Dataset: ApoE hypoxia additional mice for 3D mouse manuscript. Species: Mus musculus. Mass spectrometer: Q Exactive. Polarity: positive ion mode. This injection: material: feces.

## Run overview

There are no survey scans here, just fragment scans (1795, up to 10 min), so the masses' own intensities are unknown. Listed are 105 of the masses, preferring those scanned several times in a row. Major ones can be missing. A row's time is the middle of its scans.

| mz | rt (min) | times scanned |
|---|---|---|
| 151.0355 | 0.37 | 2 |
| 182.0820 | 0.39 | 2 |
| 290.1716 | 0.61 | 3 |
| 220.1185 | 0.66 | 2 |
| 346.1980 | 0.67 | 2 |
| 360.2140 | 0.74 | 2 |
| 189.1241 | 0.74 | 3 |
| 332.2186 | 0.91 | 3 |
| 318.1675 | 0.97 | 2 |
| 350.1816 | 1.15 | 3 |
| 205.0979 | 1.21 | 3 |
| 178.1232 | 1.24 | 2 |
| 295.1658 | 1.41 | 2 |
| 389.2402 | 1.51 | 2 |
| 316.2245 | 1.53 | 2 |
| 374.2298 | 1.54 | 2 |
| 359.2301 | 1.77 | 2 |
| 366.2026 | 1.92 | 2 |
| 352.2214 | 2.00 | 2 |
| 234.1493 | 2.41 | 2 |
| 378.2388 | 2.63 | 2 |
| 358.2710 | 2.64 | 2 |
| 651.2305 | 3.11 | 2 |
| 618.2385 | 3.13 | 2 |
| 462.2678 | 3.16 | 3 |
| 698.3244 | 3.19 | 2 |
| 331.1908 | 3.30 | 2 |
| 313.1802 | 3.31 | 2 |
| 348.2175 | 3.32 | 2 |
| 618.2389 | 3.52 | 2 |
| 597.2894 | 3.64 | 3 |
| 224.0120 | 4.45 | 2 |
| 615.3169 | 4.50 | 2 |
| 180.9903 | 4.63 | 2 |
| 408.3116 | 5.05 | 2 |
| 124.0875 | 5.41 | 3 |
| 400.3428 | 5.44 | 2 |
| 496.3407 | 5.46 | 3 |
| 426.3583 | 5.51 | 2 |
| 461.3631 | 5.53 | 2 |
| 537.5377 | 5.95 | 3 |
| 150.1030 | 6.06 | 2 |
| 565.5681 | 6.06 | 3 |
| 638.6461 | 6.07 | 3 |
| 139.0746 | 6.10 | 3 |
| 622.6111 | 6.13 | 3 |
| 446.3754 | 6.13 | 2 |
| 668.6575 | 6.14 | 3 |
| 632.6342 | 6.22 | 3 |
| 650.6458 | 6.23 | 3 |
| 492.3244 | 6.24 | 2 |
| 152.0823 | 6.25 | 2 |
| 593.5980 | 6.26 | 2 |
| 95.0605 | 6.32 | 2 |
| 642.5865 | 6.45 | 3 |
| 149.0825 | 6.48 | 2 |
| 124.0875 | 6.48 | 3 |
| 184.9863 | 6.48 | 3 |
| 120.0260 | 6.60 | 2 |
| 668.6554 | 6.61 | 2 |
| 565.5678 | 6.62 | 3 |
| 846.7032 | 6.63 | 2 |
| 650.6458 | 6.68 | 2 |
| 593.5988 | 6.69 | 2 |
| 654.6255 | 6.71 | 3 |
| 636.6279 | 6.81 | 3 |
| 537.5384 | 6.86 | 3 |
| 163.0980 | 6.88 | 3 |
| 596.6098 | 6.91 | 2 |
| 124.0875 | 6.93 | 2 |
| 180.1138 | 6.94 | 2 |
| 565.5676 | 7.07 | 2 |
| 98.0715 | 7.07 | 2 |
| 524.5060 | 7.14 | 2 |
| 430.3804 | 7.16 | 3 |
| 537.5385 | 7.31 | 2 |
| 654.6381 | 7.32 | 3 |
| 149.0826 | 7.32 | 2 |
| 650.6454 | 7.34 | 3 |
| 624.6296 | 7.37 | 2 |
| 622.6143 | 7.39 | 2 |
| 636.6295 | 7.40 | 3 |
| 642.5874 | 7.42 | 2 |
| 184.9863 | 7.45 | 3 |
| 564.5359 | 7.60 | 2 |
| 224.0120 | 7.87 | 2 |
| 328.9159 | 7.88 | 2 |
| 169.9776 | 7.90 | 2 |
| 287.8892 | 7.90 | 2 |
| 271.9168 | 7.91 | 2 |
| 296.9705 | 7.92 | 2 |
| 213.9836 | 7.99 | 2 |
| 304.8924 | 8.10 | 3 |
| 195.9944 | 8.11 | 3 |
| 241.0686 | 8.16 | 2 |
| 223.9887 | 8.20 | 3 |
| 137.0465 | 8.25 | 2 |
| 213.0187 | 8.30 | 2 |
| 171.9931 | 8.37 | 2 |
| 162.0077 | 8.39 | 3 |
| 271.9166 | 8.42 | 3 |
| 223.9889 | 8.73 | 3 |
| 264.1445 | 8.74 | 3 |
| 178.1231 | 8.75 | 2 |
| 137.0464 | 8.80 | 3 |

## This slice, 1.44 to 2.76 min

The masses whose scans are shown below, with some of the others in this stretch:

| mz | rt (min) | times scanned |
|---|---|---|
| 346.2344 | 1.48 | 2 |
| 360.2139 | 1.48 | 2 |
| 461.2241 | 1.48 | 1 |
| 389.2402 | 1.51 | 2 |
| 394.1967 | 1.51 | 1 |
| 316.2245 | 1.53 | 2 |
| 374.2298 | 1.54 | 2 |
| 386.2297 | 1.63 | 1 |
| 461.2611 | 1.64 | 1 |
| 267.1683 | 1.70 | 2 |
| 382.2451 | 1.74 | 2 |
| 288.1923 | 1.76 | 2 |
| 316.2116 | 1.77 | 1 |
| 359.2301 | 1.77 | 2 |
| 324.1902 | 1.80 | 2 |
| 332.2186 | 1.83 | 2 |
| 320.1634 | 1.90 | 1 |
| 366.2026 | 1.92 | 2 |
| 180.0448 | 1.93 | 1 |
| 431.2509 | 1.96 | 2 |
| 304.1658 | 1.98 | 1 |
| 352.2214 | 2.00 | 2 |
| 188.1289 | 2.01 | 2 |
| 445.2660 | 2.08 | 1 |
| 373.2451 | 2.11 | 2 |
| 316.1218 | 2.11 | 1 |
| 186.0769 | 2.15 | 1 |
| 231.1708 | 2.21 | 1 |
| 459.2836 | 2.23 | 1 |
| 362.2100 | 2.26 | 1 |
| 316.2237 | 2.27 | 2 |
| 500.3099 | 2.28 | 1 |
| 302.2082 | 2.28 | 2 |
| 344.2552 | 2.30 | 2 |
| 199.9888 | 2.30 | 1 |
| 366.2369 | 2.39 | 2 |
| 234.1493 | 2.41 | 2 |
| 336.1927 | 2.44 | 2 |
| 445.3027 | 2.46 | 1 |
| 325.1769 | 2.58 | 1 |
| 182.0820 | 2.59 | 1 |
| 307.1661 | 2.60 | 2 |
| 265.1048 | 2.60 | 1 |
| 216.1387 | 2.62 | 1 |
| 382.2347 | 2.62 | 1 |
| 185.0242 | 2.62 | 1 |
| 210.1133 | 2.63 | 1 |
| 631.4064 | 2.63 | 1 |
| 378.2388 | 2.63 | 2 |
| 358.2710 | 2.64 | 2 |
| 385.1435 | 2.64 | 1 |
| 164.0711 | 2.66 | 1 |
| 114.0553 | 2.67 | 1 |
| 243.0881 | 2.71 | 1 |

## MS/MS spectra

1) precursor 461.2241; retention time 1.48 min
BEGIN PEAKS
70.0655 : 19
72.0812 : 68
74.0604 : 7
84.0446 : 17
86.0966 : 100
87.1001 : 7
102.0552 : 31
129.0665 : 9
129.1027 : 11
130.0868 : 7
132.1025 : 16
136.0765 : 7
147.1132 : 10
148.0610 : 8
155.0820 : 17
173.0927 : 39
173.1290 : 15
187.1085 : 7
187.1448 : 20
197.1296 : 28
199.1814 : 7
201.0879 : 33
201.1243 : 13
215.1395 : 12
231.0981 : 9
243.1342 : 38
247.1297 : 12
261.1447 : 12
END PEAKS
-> Ion C19H33N4O9+, likely [M+H]+ of C19H32N4O9; structure open. A better scan would help confirm this. (p = 0.87).
Assigned peaks:
- 261.1447: C11H21N2O5+
- 247.1297: C10H19N2O5+
- 243.1342: C11H19N2O4+
- 231.0981: C9H15N2O5+
- 215.1395: C10H19N2O3+
- 201.1243: C9H17N2O3+
- 201.0879: C8H13N2O4+
- 199.1814: C11H23N2O+
- 197.1296: C10H17N2O2+
- 187.1448: C9H19N2O2+
- 187.1085: C8H15N2O3+
- 173.1290: C8H17N2O2+
- 173.0927: C7H13N2O3+
- 155.0820: C7H11N2O2+
- 148.0610: C5H10NO4+
- 147.1132: C6H15N2O2+
- 136.0765: C8H10NO+
- 132.1025: C6H14NO2+
- 130.0868: C6H12NO2+
- 129.1027: C6H13N2O+
- 129.0665: C5H9N2O2+
- 102.0552: C4H8NO2+
- 86.0966: C5H12N+
- 84.0446: C4H6NO+
- 74.0604: C3H8NO+
- 72.0812: C4H10N+
- 70.0655: C4H8N+

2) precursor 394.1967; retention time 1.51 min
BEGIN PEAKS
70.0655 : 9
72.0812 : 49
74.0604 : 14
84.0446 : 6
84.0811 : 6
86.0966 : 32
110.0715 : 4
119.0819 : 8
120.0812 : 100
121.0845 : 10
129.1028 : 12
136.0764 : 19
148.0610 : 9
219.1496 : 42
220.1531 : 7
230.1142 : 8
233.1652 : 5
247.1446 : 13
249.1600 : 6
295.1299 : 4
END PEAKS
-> Tentatively Val-Phe-Glu, CC(C)C(N)C(=O)NC(Cc1ccccc1)C(=O)NC(CCC(=O)O)C(=O)O or a related isomer (C19H27N3O6, [M+H]+). (p = 0.54).
Assigned peaks:
- 295.1299: C14H19N2O5+ (loss of C5H9NO)
- 249.1600: C14H21N2O2+
- 247.1446: C14H19N2O2+
- 233.1652: C14H21N2O+
- 230.1142: C9H16N3O4+
- 219.1496: C13H19N2O+
- 148.0610: C5H10NO4+
- 136.0764: C8H10NO+
- 129.1028: C6H13N2O+
- 120.0812: C8H10N+
- 119.0819: C4H11N2O2+
- 110.0715: C5H8N3+
- 86.0966: C5H12N+
- 84.0811: C5H10N+
- 84.0446: C4H6NO+
- 74.0604: C3H8NO+
- 72.0812: C4H10N+
- 70.0655: C4H8N+

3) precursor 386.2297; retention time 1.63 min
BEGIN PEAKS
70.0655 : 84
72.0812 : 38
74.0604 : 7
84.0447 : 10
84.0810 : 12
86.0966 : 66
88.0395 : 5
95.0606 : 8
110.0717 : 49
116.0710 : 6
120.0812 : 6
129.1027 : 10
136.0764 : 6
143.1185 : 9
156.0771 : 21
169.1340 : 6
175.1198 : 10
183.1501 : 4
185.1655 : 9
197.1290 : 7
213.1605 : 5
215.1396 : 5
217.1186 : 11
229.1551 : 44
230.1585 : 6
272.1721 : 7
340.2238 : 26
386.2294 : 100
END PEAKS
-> Ion C18H32N3O6+, likely [M+H]+ of C18H31N3O6; structure open. (p = 0.85).
Assigned peaks:
- 386.2294: C18H32N3O6+ precursor
- 340.2238: C17H30N3O4+ (loss of CH2O2)
- 229.1551: C11H21N2O3+
- 217.1186: C9H17N2O4+
- 215.1396: C10H19N2O3+
- 213.1605: C11H21N2O2+
- 197.1290: C10H17N2O2+
- 185.1655: C10H21N2O+
- 183.1501: C10H19N2O+
- 169.1340: C9H17N2O+
- 156.0771: C6H10N3O2+
- 143.1185: C7H15N2O+
- 136.0764: C8H10NO+
- 129.1027: C6H13N2O+
- 120.0812: C8H10N+
- 116.0710: C5H10NO2+
- 110.0717: C5H8N3+
- 95.0606: C5H7N2+
- 88.0395: C3H6NO2+
- 86.0966: C5H12N+
- 84.0810: C5H10N+
- 84.0447: C4H6NO+
- 74.0604: C3H8NO+
- 72.0812: C4H10N+
- 70.0655: C4H8N+

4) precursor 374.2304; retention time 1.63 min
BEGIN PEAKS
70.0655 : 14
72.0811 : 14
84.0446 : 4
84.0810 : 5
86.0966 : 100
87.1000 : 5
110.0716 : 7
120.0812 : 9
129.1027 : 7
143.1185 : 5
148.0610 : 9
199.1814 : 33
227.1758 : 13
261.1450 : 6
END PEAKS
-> Tentatively Ile-Ile-Glu, CCC(C)C(N)C(=O)NC(C(=O)NC(CCC(=O)O)C(=O)O)C(C)CC or a related isomer (C17H31N3O6, [M+H]+). (p = 0.51).
Assigned peaks:
- 261.1450: C11H21N2O5+
- 227.1758: C12H23N2O2+
- 199.1814: C11H23N2O+
- 148.0610: C5H10NO4+
- 143.1185: C7H15N2O+
- 129.1027: C6H13N2O+
- 120.0812: C8H10N+
- 110.0716: C5H8N3+
- 86.0966: C5H12N+
- 84.0810: C5H10N+
- 84.0446: C4H6NO+
- 72.0811: C4H10N+
- 70.0655: C4H8N+
Possible structures for C17H31N3O6 [M+H]+ (probability):
- Ile-Ile-Glu, CCC(C)C(N)C(=O)NC(C(=O)NC(CCC(=O)O)C(=O)O)C(C)CC, p=16%
- Leu-Leu-Glu, CC(C)CC(N)C(=O)NC(CC(C)C)C(=O)NC(CCC(=O)O)C(=O)O, p=10%
- Ile-Leu-Glu, CCC(C)C(N)C(=O)NC(CC(C)C)C(=O)NC(CCC(=O)O)C(=O)O, p=7%
- Leu-Ile-Glu, CCC(C)C(NC(=O)C(N)CC(C)C)C(=O)NC(CCC(=O)O)C(=O)O, p=5%
- none of these, p=62%

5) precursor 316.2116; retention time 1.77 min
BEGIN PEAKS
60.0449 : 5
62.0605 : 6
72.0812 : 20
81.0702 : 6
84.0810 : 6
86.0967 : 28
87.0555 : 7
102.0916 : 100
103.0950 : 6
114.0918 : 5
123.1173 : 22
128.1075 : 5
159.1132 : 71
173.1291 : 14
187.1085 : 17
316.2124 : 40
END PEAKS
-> Ion C16H30NO5+, likely [M+H]+ of C16H29NO5; structure open. A better scan would help confirm this. (p = 0.81).
Assigned peaks:
- 316.2124: C16H30NO5+ precursor
- 128.1075: C7H14NO+
- 123.1173: C9H15+
- 114.0918: C6H12NO+
- 102.0916: C5H12NO+
- 86.0967: C5H12N+
- 84.0810: C5H10N+
- 81.0702: C6H9+
- 72.0812: C4H10N+
- 62.0605: C2H8NO+
- 60.0449: C2H6NO+
Possible structures for C16H29NO5 [M+H]+ (probability):
- COC(=O)CCC(=O)OCCN1C(C)(C)CC(O)CC1(C)C, p=9%
- CC1(C)CC(OC(=O)CCCC(=O)O)CC(C)(C)N1CCO (in silico), p=3%
- none of these, p=88%

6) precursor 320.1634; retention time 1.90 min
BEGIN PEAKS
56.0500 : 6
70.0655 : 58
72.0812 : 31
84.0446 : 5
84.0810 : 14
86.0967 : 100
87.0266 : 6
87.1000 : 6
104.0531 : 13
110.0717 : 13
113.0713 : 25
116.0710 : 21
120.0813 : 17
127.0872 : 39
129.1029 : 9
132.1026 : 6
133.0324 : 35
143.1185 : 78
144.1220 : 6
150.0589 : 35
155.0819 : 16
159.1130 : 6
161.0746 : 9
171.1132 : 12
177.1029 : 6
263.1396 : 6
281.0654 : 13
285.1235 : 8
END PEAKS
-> Ion formula probably C16H22N3O4+. (p = 0.72).
Assigned peaks:
- 285.1235: C16H17N2O3+ (loss of H2O + NH3)
- 263.1396: C14H19N2O3+ (loss of C2H3NO)
- 177.1029: C10H13N2O+
- 171.1132: C8H15N2O2+
- 159.1130: C7H15N2O2+
- 155.0819: C7H11N2O2+
- 143.1185: C7H15N2O+
- 132.1026: C6H14NO2+
- 129.1029: C6H13N2O+
- 127.0872: C6H11N2O+
- 120.0813: C8H10N+
- 116.0710: C5H10NO2+
- 113.0713: C5H9N2O+
- 110.0717: C5H8N3+
- 86.0967: C5H12N+
- 84.0810: C5H10N+
- 84.0446: C4H6NO+
- 72.0812: C4H10N+
- 70.0655: C4H8N+
- 56.0500: C3H6N+
Possible structures for C16H21N3O4 [M+H]+ (probability):
- Pro-Gly-Phe, O=C(CNC(=O)C1CCCN1)NC(Cc1ccccc1)C(=O)O, p=13%
- Phe-Pro-Gly, NC(Cc1ccccc1)C(=O)N1CCCC1C(=O)NCC(=O)O, p=8%
- Gly-Pro-Phe, NCC(=O)N1CCCC1C(=O)NC(Cc1ccccc1)C(=O)O, p=6%
- none of these, p=73%

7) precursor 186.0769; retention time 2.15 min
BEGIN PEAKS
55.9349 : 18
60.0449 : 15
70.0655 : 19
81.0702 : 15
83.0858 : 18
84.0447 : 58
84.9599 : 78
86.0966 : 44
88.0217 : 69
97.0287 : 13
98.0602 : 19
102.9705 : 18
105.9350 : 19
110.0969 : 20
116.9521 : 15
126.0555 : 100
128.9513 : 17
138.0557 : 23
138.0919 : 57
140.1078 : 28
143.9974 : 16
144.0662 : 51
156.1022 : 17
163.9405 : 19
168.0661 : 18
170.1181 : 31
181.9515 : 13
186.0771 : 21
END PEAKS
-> Ion formula probably C8H12NO4+. A better scan would help confirm this. (p = 0.87).
Assigned peaks:
- 186.0771: C8H12NO4+ precursor
- 168.0661: C8H10NO3+ (loss of H2O)
- 144.0662: C6H10NO3+ (loss of C2H2O)
- 138.0557: C7H8NO2+ (loss of CH4O2)
- 126.0555: C6H8NO2+ (loss of C2H4O2)
- 98.0602: C5H8NO+ (loss of C3H4O3)
- 97.0287: C5H5O2+ (loss of C3H7NO2)
- 86.0966: C5H12N+ (loss of C3O4)
- 84.0447: C4H6NO+
- 83.0858: C6H11+
- 81.0702: C6H9+
- 70.0655: C4H8N+
- 60.0449: C2H6NO+

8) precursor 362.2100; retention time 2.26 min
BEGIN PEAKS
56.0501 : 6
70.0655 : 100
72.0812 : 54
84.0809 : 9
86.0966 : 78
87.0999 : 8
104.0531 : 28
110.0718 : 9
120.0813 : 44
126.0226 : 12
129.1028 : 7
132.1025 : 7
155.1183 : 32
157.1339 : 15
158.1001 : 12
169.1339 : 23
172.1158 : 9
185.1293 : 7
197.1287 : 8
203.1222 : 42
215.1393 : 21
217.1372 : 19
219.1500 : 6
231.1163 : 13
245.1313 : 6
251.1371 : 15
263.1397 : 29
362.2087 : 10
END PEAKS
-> Ion C19H28N3O4+, likely [M+H]+ of C19H27N3O4; structure open. (p = 0.77).
Assigned peaks:
- 362.2087: C19H28N3O4+ precursor
- 263.1397: C14H19N2O3+ (loss of C5H9NO)
- 219.1500: C13H19N2O+
- 215.1393: C10H19N2O3+
- 197.1287: C10H17N2O2+
- 185.1293: C9H17N2O2+
- 169.1339: C9H17N2O+
- 157.1339: C8H17N2O+
- 155.1183: C8H15N2O+
- 132.1025: C6H14NO2+
- 129.1028: C6H13N2O+
- 120.0813: C8H10N+
- 110.0718: C5H8N3+
- 86.0966: C5H12N+
- 84.0809: C5H10N+
- 72.0812: C4H10N+
- 70.0655: C4H8N+
- 56.0501: C3H6N+
Possible structures for C19H27N3O4 [M+H]+ (probability):
- Pro-Phe-Val, CC(C)C(NC(=O)C(Cc1ccccc1)NC(=O)C1CCCN1)C(=O)O, p=9%
- Phe-Pro-Val, CC(C)C(NC(=O)C1CCCN1C(=O)C(N)Cc1ccccc1)C(=O)O, p=3%
- none of these, p=88%

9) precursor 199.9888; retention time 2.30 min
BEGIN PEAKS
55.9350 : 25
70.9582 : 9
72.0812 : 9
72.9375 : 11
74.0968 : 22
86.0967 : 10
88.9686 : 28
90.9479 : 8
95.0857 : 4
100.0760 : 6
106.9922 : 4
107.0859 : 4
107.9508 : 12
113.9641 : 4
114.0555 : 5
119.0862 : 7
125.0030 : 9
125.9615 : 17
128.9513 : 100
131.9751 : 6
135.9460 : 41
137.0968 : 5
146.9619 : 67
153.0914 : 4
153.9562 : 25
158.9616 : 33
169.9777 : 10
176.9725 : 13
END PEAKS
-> Likely inorganic or metal-containing ion. (p = 0.80)

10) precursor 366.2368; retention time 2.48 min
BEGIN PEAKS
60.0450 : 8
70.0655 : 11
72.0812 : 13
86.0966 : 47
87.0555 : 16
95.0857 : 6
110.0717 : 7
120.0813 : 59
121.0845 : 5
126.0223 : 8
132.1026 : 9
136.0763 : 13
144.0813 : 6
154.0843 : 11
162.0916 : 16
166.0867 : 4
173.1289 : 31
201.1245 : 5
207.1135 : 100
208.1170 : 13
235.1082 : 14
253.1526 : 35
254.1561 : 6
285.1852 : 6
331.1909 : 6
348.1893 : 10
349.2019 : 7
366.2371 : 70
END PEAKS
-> Ion C17H33N3NaO4+, likely [M+Na]+ of C17H33N3O4; structure open. (p = 0.76).
Assigned peaks:
- 366.2371: C17H33N3NaO4+ precursor
- 253.1526: C11H22N2NaO3+
- 201.1245: C9H17N2O3+
- 173.1289: C8H17N2O2+
- 166.0867: C9H12NO2+
- 162.0916: C10H12NO+
- 154.0843: C6H13NNaO2+
- 144.0813: C10H10N+
- 136.0763: C8H10NO+
- 132.1026: C6H14NO2+
- 120.0813: C8H10N+
- 110.0717: C5H8N3+
- 95.0857: C7H11+
- 87.0555: C3H7N2O+
- 86.0966: C5H12N+
- 72.0812: C4H10N+
- 70.0655: C4H8N+
- 60.0450: C2H6NO+

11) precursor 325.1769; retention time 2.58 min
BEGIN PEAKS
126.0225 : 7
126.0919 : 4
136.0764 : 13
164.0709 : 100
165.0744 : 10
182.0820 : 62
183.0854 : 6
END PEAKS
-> Ion formula probably C16H25N2O5+. The call may need more than this one scan. (p = 0.66).
Assigned peaks:
- 182.0820: C9H12NO3+
- 164.0709: C9H10NO2+
- 136.0764: C8H10NO+
- 126.0919: C7H12NO+

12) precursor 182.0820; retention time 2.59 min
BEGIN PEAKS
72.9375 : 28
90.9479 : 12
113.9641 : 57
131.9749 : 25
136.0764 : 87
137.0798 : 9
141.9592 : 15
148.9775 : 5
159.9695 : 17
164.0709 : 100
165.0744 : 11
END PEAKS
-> Ion formula probably C9H12NO3+. (p = 0.68).
Assigned peaks:
- 164.0709: C9H10NO2+ (loss of H2O)
- 136.0764: C8H10NO+ (loss of CH2O2)
Possible structures for C9H11NO3 [M+H]+ (probability):
- Tyrosine, NC(Cc1ccc(O)cc1)C(=O)O, p=12%
- none of these, p=88%

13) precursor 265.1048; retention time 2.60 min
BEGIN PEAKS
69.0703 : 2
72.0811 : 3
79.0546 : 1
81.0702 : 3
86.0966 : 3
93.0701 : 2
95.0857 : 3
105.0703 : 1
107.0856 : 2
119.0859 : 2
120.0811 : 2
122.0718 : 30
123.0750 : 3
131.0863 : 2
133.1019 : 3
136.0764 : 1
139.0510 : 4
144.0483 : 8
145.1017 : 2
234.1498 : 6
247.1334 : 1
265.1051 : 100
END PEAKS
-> The ion is C12H18NaO5+. This ion alone may not settle the call.

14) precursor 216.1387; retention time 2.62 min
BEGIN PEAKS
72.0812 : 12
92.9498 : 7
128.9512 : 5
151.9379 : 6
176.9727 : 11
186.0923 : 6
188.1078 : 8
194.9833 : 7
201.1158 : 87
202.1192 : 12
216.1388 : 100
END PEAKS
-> Ion C14H18NO+, likely [M+H]+ of C14H17NO; structure open. (p = 0.85).
Assigned peaks:
- 216.1388: C14H18NO+ precursor
- 201.1158: C13H15NO+•
- 188.1078: C12H14NO+ (loss of C2H4)
- 186.0923: C12H12NO+ (loss of C2H6)
- 72.0812: C4H10N+
Possible structures for C14H17NO [M+H]+ (probability):
- 6-methoxy-4a-methyl-1,2,3,4-tetrahydrocarbazole, COc1ccc2c(c1)C1(C)CCCCC1=N2, p=6%
- 7-methoxy-9-methyl-1,2,3,4-tetrahydrocarbazole, COc1ccc2c3c(n(C)c2c1)CCCC3, p=5%
- 8-methoxy-5-methyl-2,3,4,9-tetrahydro-1H-carbazole, COc1ccc(C)c2c3c([nH]c12)CCCC3, p=5%
- COc1cc2c3c(c1)c(C)c(C)n3CCC2, p=4%
- 8-methoxy-9-methyl-1,2,3,4-tetrahydrocarbazole, COc1cccc2c3c(n(C)c12)CCCC3, p=4%
- none of these, p=76%

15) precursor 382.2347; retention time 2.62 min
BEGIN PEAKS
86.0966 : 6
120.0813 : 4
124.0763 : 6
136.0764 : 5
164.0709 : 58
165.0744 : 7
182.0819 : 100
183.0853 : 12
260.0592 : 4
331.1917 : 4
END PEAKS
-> Fragments with one fitting formula: 124.0763 C7H10NO+, 86.0966 C5H12N+. Formula candidates: C19H32N3O5+ 0.41.

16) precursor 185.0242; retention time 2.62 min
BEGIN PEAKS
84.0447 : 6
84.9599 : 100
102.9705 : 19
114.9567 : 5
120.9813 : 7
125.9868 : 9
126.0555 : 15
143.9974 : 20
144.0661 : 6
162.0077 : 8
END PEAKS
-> Likely calcium adduct ion: CaC5H9N2O3+. (p = 0.68)

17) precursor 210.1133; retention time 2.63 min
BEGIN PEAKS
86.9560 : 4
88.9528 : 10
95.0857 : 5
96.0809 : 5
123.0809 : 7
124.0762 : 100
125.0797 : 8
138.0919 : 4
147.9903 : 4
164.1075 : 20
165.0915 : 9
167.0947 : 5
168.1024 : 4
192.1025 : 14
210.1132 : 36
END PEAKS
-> Ion C11H16NO3+, likely [M+H]+ of C11H15NO3; structure open. (p = 0.76).
Assigned peaks:
- 210.1132: C11H16NO3+ precursor
- 192.1025: C11H14NO2+ (loss of H2O)
- 168.1024: C9H14NO2+ (loss of C2H2O)
- 165.0915: C10H13O2+ (loss of CH3NO)
- 164.1075: C10H14NO+ (loss of CH2O2)
- 138.0919: C8H12NO+ (loss of C3H4O2)
- 124.0762: C7H10NO+ (loss of C4H6O2)
- 123.0809: C8H11O+ (loss of C3H5NO2)
- 96.0809: C6H10N+
- 95.0857: C7H11+

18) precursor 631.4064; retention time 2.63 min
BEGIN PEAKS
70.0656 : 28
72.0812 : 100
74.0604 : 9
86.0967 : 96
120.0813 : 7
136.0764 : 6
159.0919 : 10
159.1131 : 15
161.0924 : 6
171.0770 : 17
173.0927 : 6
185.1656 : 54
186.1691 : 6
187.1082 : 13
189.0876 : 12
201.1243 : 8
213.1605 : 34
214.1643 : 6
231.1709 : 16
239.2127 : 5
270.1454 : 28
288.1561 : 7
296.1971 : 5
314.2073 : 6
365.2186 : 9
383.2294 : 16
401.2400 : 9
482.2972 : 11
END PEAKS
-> Tentatively CC(C)CC(N)C(=O)NC(C(=O)NC(C(=O)NC(C(=O)NC(CO)C(=O)NC(CC(C)C)C(=O)O)C(C)C)C(C)O)C(C)C or a related isomer (C29H54N6O9, [M+H]+). (p = 0.51).
Assigned peaks:
- 482.2972: C23H40N5O6+
- 401.2400: C18H33N4O6+
- 296.1971: C15H26N3O3+
- 288.1561: C12H22N3O5+
- 270.1454: C12H20N3O4+
- 239.2127: C14H27N2O+
- 231.1709: C11H23N2O3+
- 213.1605: C11H21N2O2+
- 201.1243: C9H17N2O3+
- 189.0876: C7H13N2O4+
- 187.1082: C8H15N2O3+
- 185.1656: C10H21N2O+
- 173.0927: C7H13N2O3+
- 171.0770: C7H11N2O3+
- 161.0924: C6H13N2O3+
- 159.1131: C7H15N2O2+
- 159.0919: C10H11N2+
- 136.0764: C8H10NO+
- 120.0813: C8H10N+
- 86.0967: C5H12N+
- 74.0604: C3H8NO+
- 72.0812: C4H10N+
- 70.0656: C4H8N+

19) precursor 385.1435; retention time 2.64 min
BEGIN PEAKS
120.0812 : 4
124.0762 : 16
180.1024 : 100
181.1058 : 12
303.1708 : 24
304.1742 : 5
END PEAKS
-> Formula candidates: C17H25N2O6S+ 0.73. If right, neutral C17H24N2O6S, [M+H]+. Assuming C17H25N2O6S+: fragment formulas: 303.1708 C17H23N2O3+, 180.1024 C10H14NO2+, 124.0762 C7H10NO+, 120.0812 C8H10N+.

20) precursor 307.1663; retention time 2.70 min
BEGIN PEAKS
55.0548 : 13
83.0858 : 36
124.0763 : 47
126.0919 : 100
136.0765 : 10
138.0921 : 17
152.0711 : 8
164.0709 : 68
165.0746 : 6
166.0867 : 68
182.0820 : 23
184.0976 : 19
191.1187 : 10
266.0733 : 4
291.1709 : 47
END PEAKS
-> Ion formula probably C16H23N2O4+. The call may need more than this one scan. (p = 0.54).
Assigned peaks:
- 191.1187: C11H15N2O+
- 184.0976: C9H14NO3+
- 182.0820: C9H12NO3+
- 166.0867: C9H12NO2+
- 164.0709: C9H10NO2+
- 152.0711: C8H10NO2+
- 138.0921: C8H12NO+
- 136.0765: C8H10NO+
- 126.0919: C7H12NO+
- 124.0763: C7H10NO+
- 83.0858: C6H11+
- 55.0548: C4H7+

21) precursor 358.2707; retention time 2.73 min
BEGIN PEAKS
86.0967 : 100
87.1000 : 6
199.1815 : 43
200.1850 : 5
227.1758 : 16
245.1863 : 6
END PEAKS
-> Ion C18H36N3O4+, likely [M+H]+ of C18H35N3O4; structure open. (p = 0.99).
Assigned peaks:
- 245.1863: C12H25N2O3+
- 227.1758: C12H23N2O2+
- 199.1815: C11H23N2O+
- 86.0967: C5H12N+
Possible structures for C18H35N3O4 [M+H]+ (probability):
- Leu-leu-leu, CC(C)CC(N)C(=O)NC(CC(C)C)C(=O)NC(CC(C)C)C(=O)O, p=15%
- Ile-Ile-Ile, CCC(C)C(N)C(=O)NC(C(=O)NC(C(=O)O)C(C)CC)C(C)CC, p=4%
- none of these, p=81%

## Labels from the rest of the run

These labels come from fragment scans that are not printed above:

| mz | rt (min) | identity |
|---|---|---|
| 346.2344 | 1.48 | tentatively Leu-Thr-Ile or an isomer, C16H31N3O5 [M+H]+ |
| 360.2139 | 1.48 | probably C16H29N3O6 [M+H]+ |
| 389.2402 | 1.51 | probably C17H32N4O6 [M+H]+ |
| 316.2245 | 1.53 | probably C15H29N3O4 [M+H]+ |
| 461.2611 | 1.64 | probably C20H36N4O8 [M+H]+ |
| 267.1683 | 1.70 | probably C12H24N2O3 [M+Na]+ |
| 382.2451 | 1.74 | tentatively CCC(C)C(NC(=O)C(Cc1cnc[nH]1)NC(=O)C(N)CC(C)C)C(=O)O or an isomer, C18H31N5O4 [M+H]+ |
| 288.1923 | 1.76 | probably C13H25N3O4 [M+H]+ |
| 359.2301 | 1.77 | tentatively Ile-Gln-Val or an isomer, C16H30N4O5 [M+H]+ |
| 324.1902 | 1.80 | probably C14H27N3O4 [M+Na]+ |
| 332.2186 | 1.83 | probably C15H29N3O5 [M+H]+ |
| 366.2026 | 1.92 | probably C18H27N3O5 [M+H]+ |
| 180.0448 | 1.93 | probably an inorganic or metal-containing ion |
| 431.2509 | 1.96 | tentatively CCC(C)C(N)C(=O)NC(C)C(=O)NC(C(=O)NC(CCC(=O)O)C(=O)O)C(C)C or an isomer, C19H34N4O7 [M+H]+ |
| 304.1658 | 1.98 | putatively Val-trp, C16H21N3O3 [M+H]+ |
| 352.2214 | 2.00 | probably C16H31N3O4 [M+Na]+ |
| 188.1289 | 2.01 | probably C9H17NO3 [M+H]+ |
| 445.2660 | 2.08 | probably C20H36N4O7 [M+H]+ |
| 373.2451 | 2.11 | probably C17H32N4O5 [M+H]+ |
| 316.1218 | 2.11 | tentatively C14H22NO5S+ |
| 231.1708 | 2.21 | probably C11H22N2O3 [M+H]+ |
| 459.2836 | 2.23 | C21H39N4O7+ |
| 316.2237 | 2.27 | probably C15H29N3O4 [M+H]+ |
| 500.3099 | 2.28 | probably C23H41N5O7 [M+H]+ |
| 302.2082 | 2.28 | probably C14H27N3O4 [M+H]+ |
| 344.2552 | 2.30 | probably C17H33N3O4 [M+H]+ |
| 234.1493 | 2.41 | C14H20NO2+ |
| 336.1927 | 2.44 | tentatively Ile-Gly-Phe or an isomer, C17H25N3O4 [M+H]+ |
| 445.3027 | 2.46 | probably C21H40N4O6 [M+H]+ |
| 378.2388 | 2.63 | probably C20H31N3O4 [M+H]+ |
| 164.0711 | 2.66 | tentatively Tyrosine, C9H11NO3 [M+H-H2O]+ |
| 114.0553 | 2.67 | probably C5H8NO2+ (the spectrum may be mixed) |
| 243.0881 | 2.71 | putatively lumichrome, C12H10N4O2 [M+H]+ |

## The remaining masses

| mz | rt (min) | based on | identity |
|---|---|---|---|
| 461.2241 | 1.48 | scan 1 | probably C19H32N4O9 [M+H]+ |
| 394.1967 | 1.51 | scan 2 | tentatively Val-Phe-Glu or an isomer, C19H27N3O6 [M+H]+ |
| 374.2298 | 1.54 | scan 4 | tentatively Ile-Ile-Glu or an isomer, C17H31N3O6 [M+H]+ |
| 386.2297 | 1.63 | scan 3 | probably C18H31N3O6 [M+H]+ |
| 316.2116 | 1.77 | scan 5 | probably C16H29NO5 [M+H]+ |
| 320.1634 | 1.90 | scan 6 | tentatively C16H22N3O4+ |
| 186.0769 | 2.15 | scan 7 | tentatively C8H12NO4+ |
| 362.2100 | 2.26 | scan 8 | probably C19H27N3O4 [M+H]+ |
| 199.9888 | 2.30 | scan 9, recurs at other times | probably an inorganic or metal-containing ion (perhaps background, or a peak's tail) |
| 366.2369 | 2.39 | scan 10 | probably C17H33N3O4 [M+Na]+ |
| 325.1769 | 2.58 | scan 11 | tentatively C16H25N2O5+ |
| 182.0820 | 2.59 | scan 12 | tentatively C9H12NO3+ |
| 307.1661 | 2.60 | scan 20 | tentatively C16H23N2O4+ |
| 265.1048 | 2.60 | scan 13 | probably C12H18NaO5+ |
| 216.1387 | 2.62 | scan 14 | probably C14H17NO [M+H]+ |
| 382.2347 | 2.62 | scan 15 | no label |
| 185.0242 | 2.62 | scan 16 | probably a calcium adduct ion |
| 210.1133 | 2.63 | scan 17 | probably C11H15NO3 [M+H]+ |
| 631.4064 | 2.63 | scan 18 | tentatively CC(C)CC(N)C(=O)NC(C(=O)NC(C(=O)NC(C(=O)NC(CO)C(=O)NC(CC(C)C)C(=O)O)C(C)C)C(C)O)C(C)C or an isomer, C29H54N6O9 [M+H]+ |
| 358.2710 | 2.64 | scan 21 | probably C18H35N3O4 [M+H]+ |
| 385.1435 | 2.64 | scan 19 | no label |